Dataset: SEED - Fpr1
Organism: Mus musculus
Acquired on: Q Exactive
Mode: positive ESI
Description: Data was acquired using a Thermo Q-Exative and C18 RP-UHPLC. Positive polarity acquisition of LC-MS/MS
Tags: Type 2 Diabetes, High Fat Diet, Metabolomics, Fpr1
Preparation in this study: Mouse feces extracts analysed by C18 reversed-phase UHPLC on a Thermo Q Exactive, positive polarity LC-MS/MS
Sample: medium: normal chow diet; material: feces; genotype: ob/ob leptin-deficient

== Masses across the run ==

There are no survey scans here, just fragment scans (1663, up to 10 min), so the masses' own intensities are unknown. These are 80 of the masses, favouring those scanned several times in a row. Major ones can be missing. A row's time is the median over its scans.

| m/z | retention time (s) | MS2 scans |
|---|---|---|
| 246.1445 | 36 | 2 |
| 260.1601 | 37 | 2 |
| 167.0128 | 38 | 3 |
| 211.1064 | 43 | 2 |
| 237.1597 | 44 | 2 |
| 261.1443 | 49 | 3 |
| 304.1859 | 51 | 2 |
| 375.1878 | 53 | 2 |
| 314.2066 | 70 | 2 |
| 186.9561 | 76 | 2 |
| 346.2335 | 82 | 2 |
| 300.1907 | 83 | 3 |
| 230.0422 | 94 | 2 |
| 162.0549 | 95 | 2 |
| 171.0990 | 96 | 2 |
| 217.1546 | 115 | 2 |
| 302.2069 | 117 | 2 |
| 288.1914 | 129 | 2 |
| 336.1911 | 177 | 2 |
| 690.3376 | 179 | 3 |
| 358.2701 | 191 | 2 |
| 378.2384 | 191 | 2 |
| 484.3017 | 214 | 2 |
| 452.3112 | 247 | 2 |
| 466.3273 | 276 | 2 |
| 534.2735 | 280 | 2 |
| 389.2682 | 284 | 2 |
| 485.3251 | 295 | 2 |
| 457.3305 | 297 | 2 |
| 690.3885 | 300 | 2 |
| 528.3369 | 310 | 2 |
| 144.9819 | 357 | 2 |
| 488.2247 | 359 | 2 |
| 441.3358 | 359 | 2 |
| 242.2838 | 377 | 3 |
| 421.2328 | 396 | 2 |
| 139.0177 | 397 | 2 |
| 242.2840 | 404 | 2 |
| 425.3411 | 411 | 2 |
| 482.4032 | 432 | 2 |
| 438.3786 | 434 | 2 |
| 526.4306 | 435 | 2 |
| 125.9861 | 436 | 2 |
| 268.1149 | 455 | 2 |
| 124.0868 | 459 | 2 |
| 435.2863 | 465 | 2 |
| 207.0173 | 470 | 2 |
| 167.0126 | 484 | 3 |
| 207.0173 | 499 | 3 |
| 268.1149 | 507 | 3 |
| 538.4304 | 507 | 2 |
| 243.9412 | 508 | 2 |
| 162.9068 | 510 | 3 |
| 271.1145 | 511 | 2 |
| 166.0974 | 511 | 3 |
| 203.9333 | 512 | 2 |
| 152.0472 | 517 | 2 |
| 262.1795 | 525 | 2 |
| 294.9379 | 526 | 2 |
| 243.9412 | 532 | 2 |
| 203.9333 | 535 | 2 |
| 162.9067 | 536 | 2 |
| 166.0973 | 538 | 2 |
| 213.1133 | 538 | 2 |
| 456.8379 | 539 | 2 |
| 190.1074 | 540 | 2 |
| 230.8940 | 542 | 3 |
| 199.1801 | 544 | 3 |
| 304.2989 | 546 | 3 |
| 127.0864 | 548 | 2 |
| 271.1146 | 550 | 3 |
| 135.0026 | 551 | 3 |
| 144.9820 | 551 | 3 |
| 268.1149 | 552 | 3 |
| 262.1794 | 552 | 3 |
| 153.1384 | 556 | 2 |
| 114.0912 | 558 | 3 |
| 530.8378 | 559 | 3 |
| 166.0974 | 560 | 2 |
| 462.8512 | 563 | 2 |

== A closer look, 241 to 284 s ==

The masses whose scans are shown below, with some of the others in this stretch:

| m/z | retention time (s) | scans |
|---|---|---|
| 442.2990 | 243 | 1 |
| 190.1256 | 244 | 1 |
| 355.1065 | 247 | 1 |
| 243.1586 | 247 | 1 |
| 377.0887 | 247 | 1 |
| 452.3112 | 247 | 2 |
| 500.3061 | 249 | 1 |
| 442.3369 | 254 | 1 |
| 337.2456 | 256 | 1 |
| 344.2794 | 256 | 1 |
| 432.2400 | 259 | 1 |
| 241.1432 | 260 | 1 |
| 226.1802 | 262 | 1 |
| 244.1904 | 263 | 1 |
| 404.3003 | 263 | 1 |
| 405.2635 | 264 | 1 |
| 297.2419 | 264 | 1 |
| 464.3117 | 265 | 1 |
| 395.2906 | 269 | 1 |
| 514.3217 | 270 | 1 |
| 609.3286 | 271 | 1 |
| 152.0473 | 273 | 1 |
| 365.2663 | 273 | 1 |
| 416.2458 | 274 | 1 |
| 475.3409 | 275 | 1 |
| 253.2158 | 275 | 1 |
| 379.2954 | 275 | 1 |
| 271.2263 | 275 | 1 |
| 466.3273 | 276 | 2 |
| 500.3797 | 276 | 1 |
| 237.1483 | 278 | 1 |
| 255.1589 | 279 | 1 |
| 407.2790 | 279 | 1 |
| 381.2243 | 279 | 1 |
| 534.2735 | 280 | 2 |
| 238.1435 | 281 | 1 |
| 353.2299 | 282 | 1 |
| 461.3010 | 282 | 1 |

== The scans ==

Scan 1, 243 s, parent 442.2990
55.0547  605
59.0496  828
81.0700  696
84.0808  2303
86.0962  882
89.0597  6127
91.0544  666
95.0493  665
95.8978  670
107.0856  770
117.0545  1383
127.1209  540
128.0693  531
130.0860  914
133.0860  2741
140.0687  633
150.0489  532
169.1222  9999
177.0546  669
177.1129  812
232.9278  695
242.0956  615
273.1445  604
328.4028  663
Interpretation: Formula candidates: C20H44NO9+, score 0.27. Fragments with one fitting formula: 133.0860 C6H13O3+, 117.0545 C5H9O3+, 107.0856 C8H11+, 95.0493 C6H7O+, 91.0544 C7H7+, 89.0597 C4H9O2+, 86.0962 C5H12N+, 84.0808 C5H10N+, 81.0700 C6H9+, 59.0496 C3H7O+, 55.0547 C4H7+.

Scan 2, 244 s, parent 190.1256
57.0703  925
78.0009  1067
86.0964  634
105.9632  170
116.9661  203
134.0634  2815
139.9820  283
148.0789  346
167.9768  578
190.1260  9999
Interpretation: C9H20NOS+; most likely C9H19NOS as [M+H]+. No structure assigned. (p = 0.89).
Assigned peaks:
57.0703 = C4H9+
78.0009 = CH4NOS+
86.0964 = C5H12N+
134.0634 = C5H12NOS+
148.0789 = C6H14NOS+
190.1260 = C9H20NOS+ (precursor)

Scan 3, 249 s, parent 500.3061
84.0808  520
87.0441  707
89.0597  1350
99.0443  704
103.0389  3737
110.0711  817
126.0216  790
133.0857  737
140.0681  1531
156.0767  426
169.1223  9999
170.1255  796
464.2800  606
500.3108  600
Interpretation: C22H46NO11+; most likely C22H42O11 as [M+NH4]+. No structure assigned. (p = 0.92).
Assigned peaks:
87.0441 = C4H7O2+
89.0597 = C4H9O2+
99.0443 = C5H7O2+
103.0389 = C4H7O3+
133.0857 = C6H13O3+
169.1223 = C10H17O2+
500.3108 = C22H46NO11+ (precursor)

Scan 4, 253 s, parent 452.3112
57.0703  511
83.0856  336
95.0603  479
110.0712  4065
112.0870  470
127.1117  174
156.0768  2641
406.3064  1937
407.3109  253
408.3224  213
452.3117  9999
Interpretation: C24H42N3O5+; most likely C24H41N3O5 as [M+H]+. No structure assigned. (p = 0.93). Class: Carboxylic acids and derivatives.
Assigned peaks:
57.0703 = C4H9+
83.0856 = C6H11+
95.0603 = C5H7N2+
110.0712 = C5H8N3+
112.0870 = C5H10N3+
127.1117 = C8H15O+
156.0768 = C6H10N3O2+
406.3064 = C23H40N3O3+
408.3224 = C23H42N3O3+
452.3117 = C24H42N3O5+ (precursor)
Possible structures for C24H41N3O5 [M+H]+ (probability):
O=C(O)CCCCCCCCCCCCCCCCC(=O)NC(Cc1cnc[nH]1)C(=O)O (in silico): 12%
O=C(CCCCCCCC1OC1CCCCCCCCO)NC(Cc1cnc[nH]1)C(=O)O (in silico): 4%
something else: 84%

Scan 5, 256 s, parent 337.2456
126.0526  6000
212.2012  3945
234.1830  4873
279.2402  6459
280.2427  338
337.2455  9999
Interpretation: [M+Na]+ of C17H34N2O3, probably 2-[3-(decanoylamino)propyl-dimethylazaniumyl]acetate, CCCCCCCCCC(=O)NCCC[N+](C)(C)CC(=O)[O-]. (p = 0.72).
Assigned peaks:
126.0526 = C4H9NNaO2+
212.2012 = C13H26NO+ from *CCCNC(=O)CCCCCCCCC
234.1830 = C13H25NNaO+
279.2402 = C15H32N2NaO+ from *[N+](C)(C)CCCNC(=O)CCCCCCCCC
337.2455 = C17H34N2NaO3+ (precursor)
Possible structures for C17H34N2O3 [M+Na]+ (probability):
2-[3-(decanoylamino)propyl-dimethylazaniumyl]acetate, CCCCCCCCCC(=O)NCCC[N+](C)(C)CC(=O)[O-]: 72%
something else: 28%

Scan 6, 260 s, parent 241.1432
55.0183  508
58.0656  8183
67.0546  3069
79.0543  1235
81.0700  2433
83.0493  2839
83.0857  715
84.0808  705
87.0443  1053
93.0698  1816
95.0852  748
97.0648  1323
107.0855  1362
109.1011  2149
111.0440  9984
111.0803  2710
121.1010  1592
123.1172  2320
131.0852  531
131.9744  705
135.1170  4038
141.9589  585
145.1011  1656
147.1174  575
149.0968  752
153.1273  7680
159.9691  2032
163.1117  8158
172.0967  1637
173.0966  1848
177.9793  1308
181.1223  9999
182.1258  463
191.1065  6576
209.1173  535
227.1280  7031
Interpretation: Ion formula C13H21O4+; adduct and structure open. (p = 0.99).
Assigned peaks:
55.0183 = C3H3O+
67.0546 = C5H7+
79.0543 = C6H7+
81.0700 = C6H9+
83.0493 = C5H7O+
83.0857 = C6H11+
87.0443 = C4H7O2+
93.0698 = C7H9+
95.0852 = C7H11+
97.0648 = C6H9O+
107.0855 = C8H11+
109.1011 = C8H13+
111.0440 = C6H7O2+
111.0803 = C7H11O+
121.1010 = C9H13+
123.1172 = C9H15+
131.0852 = C10H11+
135.1170 = C10H15+
145.1011 = C11H13+
147.1174 = C11H15+
149.0968 = C10H13O+
153.1273 = C10H17O+
163.1117 = C11H15O+
173.0966 = C12H13O+
181.1223 = C11H17O2+
191.1065 = C12H15O2+
209.1173 = C12H17O3+
227.1280 = C12H19O4+
Possible structures for C13H20O4 [M+H]+ (probability):
methyl 7-(3-hydroxy-5-oxocyclopenten-1-yl)heptanoate, COC(=O)CCCCCCC1=CC(O)CC1=O: 9%
methyl 7-(2,5-dioxocyclopentyl)heptanoate, COC(=O)CCCCCCC1C(=O)CCC1=O: 9%
methyl 7-(2-methyl-5-oxo-2H-furan-4-yl)heptanoate, COC(=O)CCCCCCC1=CC(C)OC1=O: 4%
methyl 7-(4-hydroxy-5-oxocyclopenten-1-yl)heptanoate, COC(=O)CCCCCCC1=CCC(O)C1=O: 4%
something else: 74%

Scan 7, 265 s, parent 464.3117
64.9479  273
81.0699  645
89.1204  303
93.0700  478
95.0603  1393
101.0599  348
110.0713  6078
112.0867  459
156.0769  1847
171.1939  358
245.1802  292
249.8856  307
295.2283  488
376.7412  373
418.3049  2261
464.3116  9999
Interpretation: Ion formula C25H42N3O5+; adduct and structure open. (p = 0.98).
Assigned peaks:
81.0699 = C6H9+
93.0700 = C7H9+
95.0603 = C5H7N2+
101.0599 = C5H9O2+
110.0713 = C5H8N3+
112.0867 = C5H10N3+
156.0769 = C6H10N3O2+
418.3049 = C24H40N3O3+
464.3116 = C25H42N3O5+ (precursor)

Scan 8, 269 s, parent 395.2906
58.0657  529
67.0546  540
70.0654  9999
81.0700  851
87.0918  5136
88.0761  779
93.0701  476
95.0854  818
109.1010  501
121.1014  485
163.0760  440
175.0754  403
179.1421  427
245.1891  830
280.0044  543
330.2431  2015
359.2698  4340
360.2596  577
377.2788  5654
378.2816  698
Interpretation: C22H39N2O4+; most likely C22H38N2O4 as [M+H]+. No structure assigned. (p = 0.83).
Assigned peaks:
58.0657 = C3H8N+
67.0546 = C5H7+
70.0654 = C4H8N+
81.0700 = C6H9+
87.0918 = C4H11N2+
88.0761 = C4H10NO+
93.0701 = C7H9+
95.0854 = C7H11+
109.1010 = C8H13+
121.1014 = C9H13+
163.0760 = C10H11O2+
175.0754 = C11H11O2+
179.1421 = C12H19O+
245.1891 = C17H25O+
330.2431 = C21H32NO2+
359.2698 = C22H35N2O2+
377.2788 = C22H37N2O3+

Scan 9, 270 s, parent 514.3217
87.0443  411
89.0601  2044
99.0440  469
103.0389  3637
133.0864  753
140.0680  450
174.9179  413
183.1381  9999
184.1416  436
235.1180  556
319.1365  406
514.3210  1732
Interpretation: C23H48NO11+; most likely C23H44O11 as [M+NH4]+. No structure assigned. (p = 0.92).
Assigned peaks:
87.0443 = C4H7O2+
89.0601 = C4H9O2+
99.0440 = C5H7O2+
103.0389 = C4H7O3+
133.0864 = C6H13O3+
183.1381 = C11H19O2+
235.1180 = C10H19O6+
514.3210 = C23H48NO11+ (precursor)

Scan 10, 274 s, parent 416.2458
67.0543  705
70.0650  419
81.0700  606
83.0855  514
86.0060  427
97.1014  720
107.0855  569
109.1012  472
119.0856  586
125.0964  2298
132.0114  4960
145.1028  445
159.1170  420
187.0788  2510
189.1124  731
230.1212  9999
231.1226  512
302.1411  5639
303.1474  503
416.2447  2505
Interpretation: Formula candidates: C21H38NO5S+, score 0.84. If right, neutral C21H37NO5S, [M+H]+. If C21H38NO5S+: peaks explained: 302.1411 C14H24NO4S+, 230.1212 C11H20NO2S+, 189.1124 C9H17O4+, 187.0788 C9H15O2S+, 159.1170 C12H15+, 132.0114 C4H6NO2S+, 125.0964 C8H13O+, 119.0856 C9H11+, 109.1012 C8H13+, 107.0855 C8H11+, 97.1014 C7H13+, 86.0060 C3H4NS+, 83.0855 C6H11+, 81.0700 C6H9+, 70.0650 C4H8N+, 67.0543 C5H7+.

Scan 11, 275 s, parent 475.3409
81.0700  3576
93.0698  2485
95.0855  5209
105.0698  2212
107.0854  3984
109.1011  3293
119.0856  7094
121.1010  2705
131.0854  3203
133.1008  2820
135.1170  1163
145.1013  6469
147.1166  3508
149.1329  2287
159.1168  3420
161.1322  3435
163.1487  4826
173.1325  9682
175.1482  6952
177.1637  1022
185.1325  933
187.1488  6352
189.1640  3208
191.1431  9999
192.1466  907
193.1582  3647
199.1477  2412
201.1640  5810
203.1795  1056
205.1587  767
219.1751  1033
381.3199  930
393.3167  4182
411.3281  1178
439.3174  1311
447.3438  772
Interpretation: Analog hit: ilexgeninA | CC1CCC2(C(=O)O)CCC3(C)C(=CCC4C5(C)CCC(O)C(C)(C(=O)O)C5CCC43C)C2C1(C)O | [M+H]+ | delta -27.9949 | -CO. (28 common, 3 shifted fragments) Likely C29H46O5, observed as [M+H]+. The formula is firmer than the structure.
Assigned peaks:
81.0700 = C6H9+
93.0698 = C7H9+
95.0855 = C7H11+
105.0698 = C8H9+
107.0854 = C8H11+
109.1011 = C8H13+
119.0856 = C9H11+
121.1010 = C9H13+
131.0854 = C10H11+
133.1008 = C10H13+
135.1170 = C10H15+
145.1013 = C11H13+
147.1166 = C11H15+
149.1329 = C11H17+
159.1168 = C12H15+
161.1322 = C12H17+
163.1487 = C12H19+
173.1325 = C13H17+
175.1482 = C13H19+
177.1637 = C13H21+
185.1325 = C14H17+
187.1488 = C14H19+
189.1640 = C14H21+
191.1431 = C13H19O+
193.1582 = C13H21O+
199.1477 = C15H19+
201.1640 = C15H21+
219.1751 = C15H23O+
393.3167 = C28H41O+

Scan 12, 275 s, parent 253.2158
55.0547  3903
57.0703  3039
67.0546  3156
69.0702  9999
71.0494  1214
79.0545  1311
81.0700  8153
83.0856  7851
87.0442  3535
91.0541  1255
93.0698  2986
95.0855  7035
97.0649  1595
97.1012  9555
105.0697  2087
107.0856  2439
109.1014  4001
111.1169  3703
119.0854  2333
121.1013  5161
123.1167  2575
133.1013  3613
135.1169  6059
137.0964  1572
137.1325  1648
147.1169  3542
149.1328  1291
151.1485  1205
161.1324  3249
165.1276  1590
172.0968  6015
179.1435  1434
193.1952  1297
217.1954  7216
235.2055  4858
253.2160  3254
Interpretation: Ion formula C16H29O2+; adduct and structure open. (p = 1.00).
Assigned peaks:
55.0547 = C4H7+
57.0703 = C4H9+
67.0546 = C5H7+
69.0702 = C5H9+
71.0494 = C4H7O+
79.0545 = C6H7+
81.0700 = C6H9+
83.0856 = C6H11+
87.0442 = C4H7O2+
91.0541 = C7H7+
93.0698 = C7H9+
95.0855 = C7H11+
97.0649 = C6H9O+
97.1012 = C7H13+
105.0697 = C8H9+
107.0856 = C8H11+
109.1014 = C8H13+
111.1169 = C8H15+
119.0854 = C9H11+
121.1013 = C9H13+
123.1167 = C9H15+
133.1013 = C10H13+
135.1169 = C10H15+
137.0964 = C9H13O+
137.1325 = C10H17+
149.1328 = C11H17+
151.1485 = C11H19+
165.1276 = C11H17O+
179.1435 = C12H19O+
193.1952 = C14H25+
217.1954 = C16H25+
235.2055 = C16H27O+
253.2160 = C16H29O2+ (precursor)

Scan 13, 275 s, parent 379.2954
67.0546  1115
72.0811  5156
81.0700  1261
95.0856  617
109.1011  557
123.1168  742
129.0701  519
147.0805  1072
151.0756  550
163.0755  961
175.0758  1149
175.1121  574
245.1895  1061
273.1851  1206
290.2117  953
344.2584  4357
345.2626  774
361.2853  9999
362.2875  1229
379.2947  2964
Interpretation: C22H39N2O3+; most likely C22H38N2O3 as [M+H]+. No structure assigned. (p = 0.90).
Assigned peaks:
67.0546 = C5H7+
72.0811 = C4H10N+
81.0700 = C6H9+
95.0856 = C7H11+
109.1011 = C8H13+
123.1168 = C9H15+
129.0701 = C10H9+
147.0805 = C10H11O+
151.0756 = C9H11O2+
163.0755 = C10H11O2+
175.0758 = C11H11O2+
175.1121 = C12H15O+
245.1895 = C17H25O+
290.2117 = C18H28NO2+
344.2584 = C22H34NO2+
361.2853 = C22H37N2O2+
379.2947 = C22H39N2O3+ (precursor)

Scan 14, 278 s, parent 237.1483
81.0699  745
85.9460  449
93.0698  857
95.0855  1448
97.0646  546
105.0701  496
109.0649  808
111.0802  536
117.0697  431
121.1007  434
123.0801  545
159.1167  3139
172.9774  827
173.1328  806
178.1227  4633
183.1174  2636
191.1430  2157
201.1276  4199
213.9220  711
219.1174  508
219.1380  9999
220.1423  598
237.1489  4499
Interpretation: C14H21O3+; most likely C14H20O3 as [M+H]+. No structure assigned. (p = 0.82).
Assigned peaks:
81.0699 = C6H9+
93.0698 = C7H9+
95.0855 = C7H11+
97.0646 = C6H9O+
105.0701 = C8H9+
109.0649 = C7H9O+
111.0802 = C7H11O+
117.0697 = C9H9+
121.1007 = C9H13+
123.0801 = C8H11O+
159.1167 = C12H15+
173.1328 = C13H17+
183.1174 = C14H15+
191.1430 = C13H19O+
201.1276 = C14H17O+
219.1380 = C14H19O2+
237.1489 = C14H21O3+ (precursor)
Possible structures for C14H20O3 [M+H]+ (probability):
9-(5-oxocyclopenten-1-yl)non-7-enoic acid, O=C(O)CCCCCC=CCC1=CCCC1=O: 7%
5-methyl-5-[3-(4-oxocyclohexen-1-yl)propyl]oxolan-2-one, CC1(CCCC2=CCC(=O)CC2)CCC(=O)O1: 4%
something else: 89%

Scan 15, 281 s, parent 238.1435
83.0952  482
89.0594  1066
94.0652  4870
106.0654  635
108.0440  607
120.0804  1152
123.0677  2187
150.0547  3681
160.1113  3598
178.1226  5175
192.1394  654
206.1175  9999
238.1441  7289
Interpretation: C13H20NO3+; most likely C13H19NO3 as [M+H]+. No structure assigned. (p = 0.80).
Assigned peaks:
94.0652 = C6H8N+
106.0654 = C7H8N+
108.0440 = C6H6NO+
120.0804 = C8H10N+
123.0677 = C7H9NO+•
150.0547 = C8H8NO2+
160.1113 = C11H14N+
178.1226 = C11H16NO+
206.1175 = C12H16NO2+
238.1441 = C13H20NO3+ (precursor)

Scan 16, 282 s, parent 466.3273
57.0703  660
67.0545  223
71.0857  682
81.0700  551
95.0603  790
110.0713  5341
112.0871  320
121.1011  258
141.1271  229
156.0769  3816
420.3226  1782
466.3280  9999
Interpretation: Ion formula C25H44N3O5+; adduct and structure open. (p = 0.99).
Assigned peaks:
57.0703 = C4H9+
67.0545 = C5H7+
71.0857 = C5H11+
81.0700 = C6H9+
95.0603 = C5H7N2+
110.0713 = C5H8N3+
112.0871 = C5H10N3+
121.1011 = C9H13+
141.1271 = C9H17O+
156.0769 = C6H10N3O2+
420.3226 = C24H42N3O3+
466.3280 = C25H44N3O5+ (precursor)

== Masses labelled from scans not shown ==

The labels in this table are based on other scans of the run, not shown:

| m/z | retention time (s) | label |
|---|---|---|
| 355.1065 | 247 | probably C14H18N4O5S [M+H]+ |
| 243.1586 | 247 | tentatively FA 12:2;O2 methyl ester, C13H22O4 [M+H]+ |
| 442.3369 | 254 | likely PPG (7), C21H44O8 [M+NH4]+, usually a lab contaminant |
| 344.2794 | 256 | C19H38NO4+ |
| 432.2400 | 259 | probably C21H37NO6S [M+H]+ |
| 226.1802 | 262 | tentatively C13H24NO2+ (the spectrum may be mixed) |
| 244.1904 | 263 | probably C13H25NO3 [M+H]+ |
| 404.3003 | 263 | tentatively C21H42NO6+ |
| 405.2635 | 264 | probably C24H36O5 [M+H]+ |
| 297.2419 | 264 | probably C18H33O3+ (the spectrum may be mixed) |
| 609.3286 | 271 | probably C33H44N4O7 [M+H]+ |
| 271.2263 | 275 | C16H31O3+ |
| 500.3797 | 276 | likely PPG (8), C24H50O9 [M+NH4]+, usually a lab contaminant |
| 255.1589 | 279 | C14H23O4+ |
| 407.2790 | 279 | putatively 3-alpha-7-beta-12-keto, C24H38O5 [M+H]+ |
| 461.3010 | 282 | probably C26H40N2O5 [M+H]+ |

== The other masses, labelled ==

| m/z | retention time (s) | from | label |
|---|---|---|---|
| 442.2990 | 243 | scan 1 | unknown |
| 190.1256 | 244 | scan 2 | probably C9H19NOS [M+H]+ |
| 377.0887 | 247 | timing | probably [M+Na]+ of the molecule that gives 355.1065 (C14H18N4O5S) |
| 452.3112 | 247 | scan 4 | probably C24H41N3O5 [M+H]+ |
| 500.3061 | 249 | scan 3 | probably C22H42O11 [M+NH4]+ |
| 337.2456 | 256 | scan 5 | likely 2-[3-(decanoylamino)propyl-dimethylazaniumyl]acetate, C17H34N2O3 [M+Na]+, usually a lab contaminant |
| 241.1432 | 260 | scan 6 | C13H21O4+ |
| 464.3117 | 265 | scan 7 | C25H42N3O5+ |
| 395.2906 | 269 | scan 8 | probably C22H38N2O4 [M+H]+ |
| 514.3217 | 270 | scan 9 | probably C23H44O11 [M+NH4]+ |
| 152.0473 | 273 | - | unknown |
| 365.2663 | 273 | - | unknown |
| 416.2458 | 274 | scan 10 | unknown |
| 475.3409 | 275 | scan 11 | probably C29H46O5 [M+H]+ |
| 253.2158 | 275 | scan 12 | C16H29O2+ |
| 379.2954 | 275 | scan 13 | probably C22H38N2O3 [M+H]+ |
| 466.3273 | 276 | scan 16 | C25H44N3O5+ |
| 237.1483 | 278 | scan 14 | probably C14H20O3 [M+H]+ |
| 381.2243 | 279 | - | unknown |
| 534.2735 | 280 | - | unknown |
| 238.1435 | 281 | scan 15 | probably C13H19NO3 [M+H]+ |
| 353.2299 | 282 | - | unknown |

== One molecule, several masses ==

- At 247 s, 2 masses probably come from one molecule, C14H18N4O5S: 355.1065 [M+H]+ and 377.0887 [M+Na]+.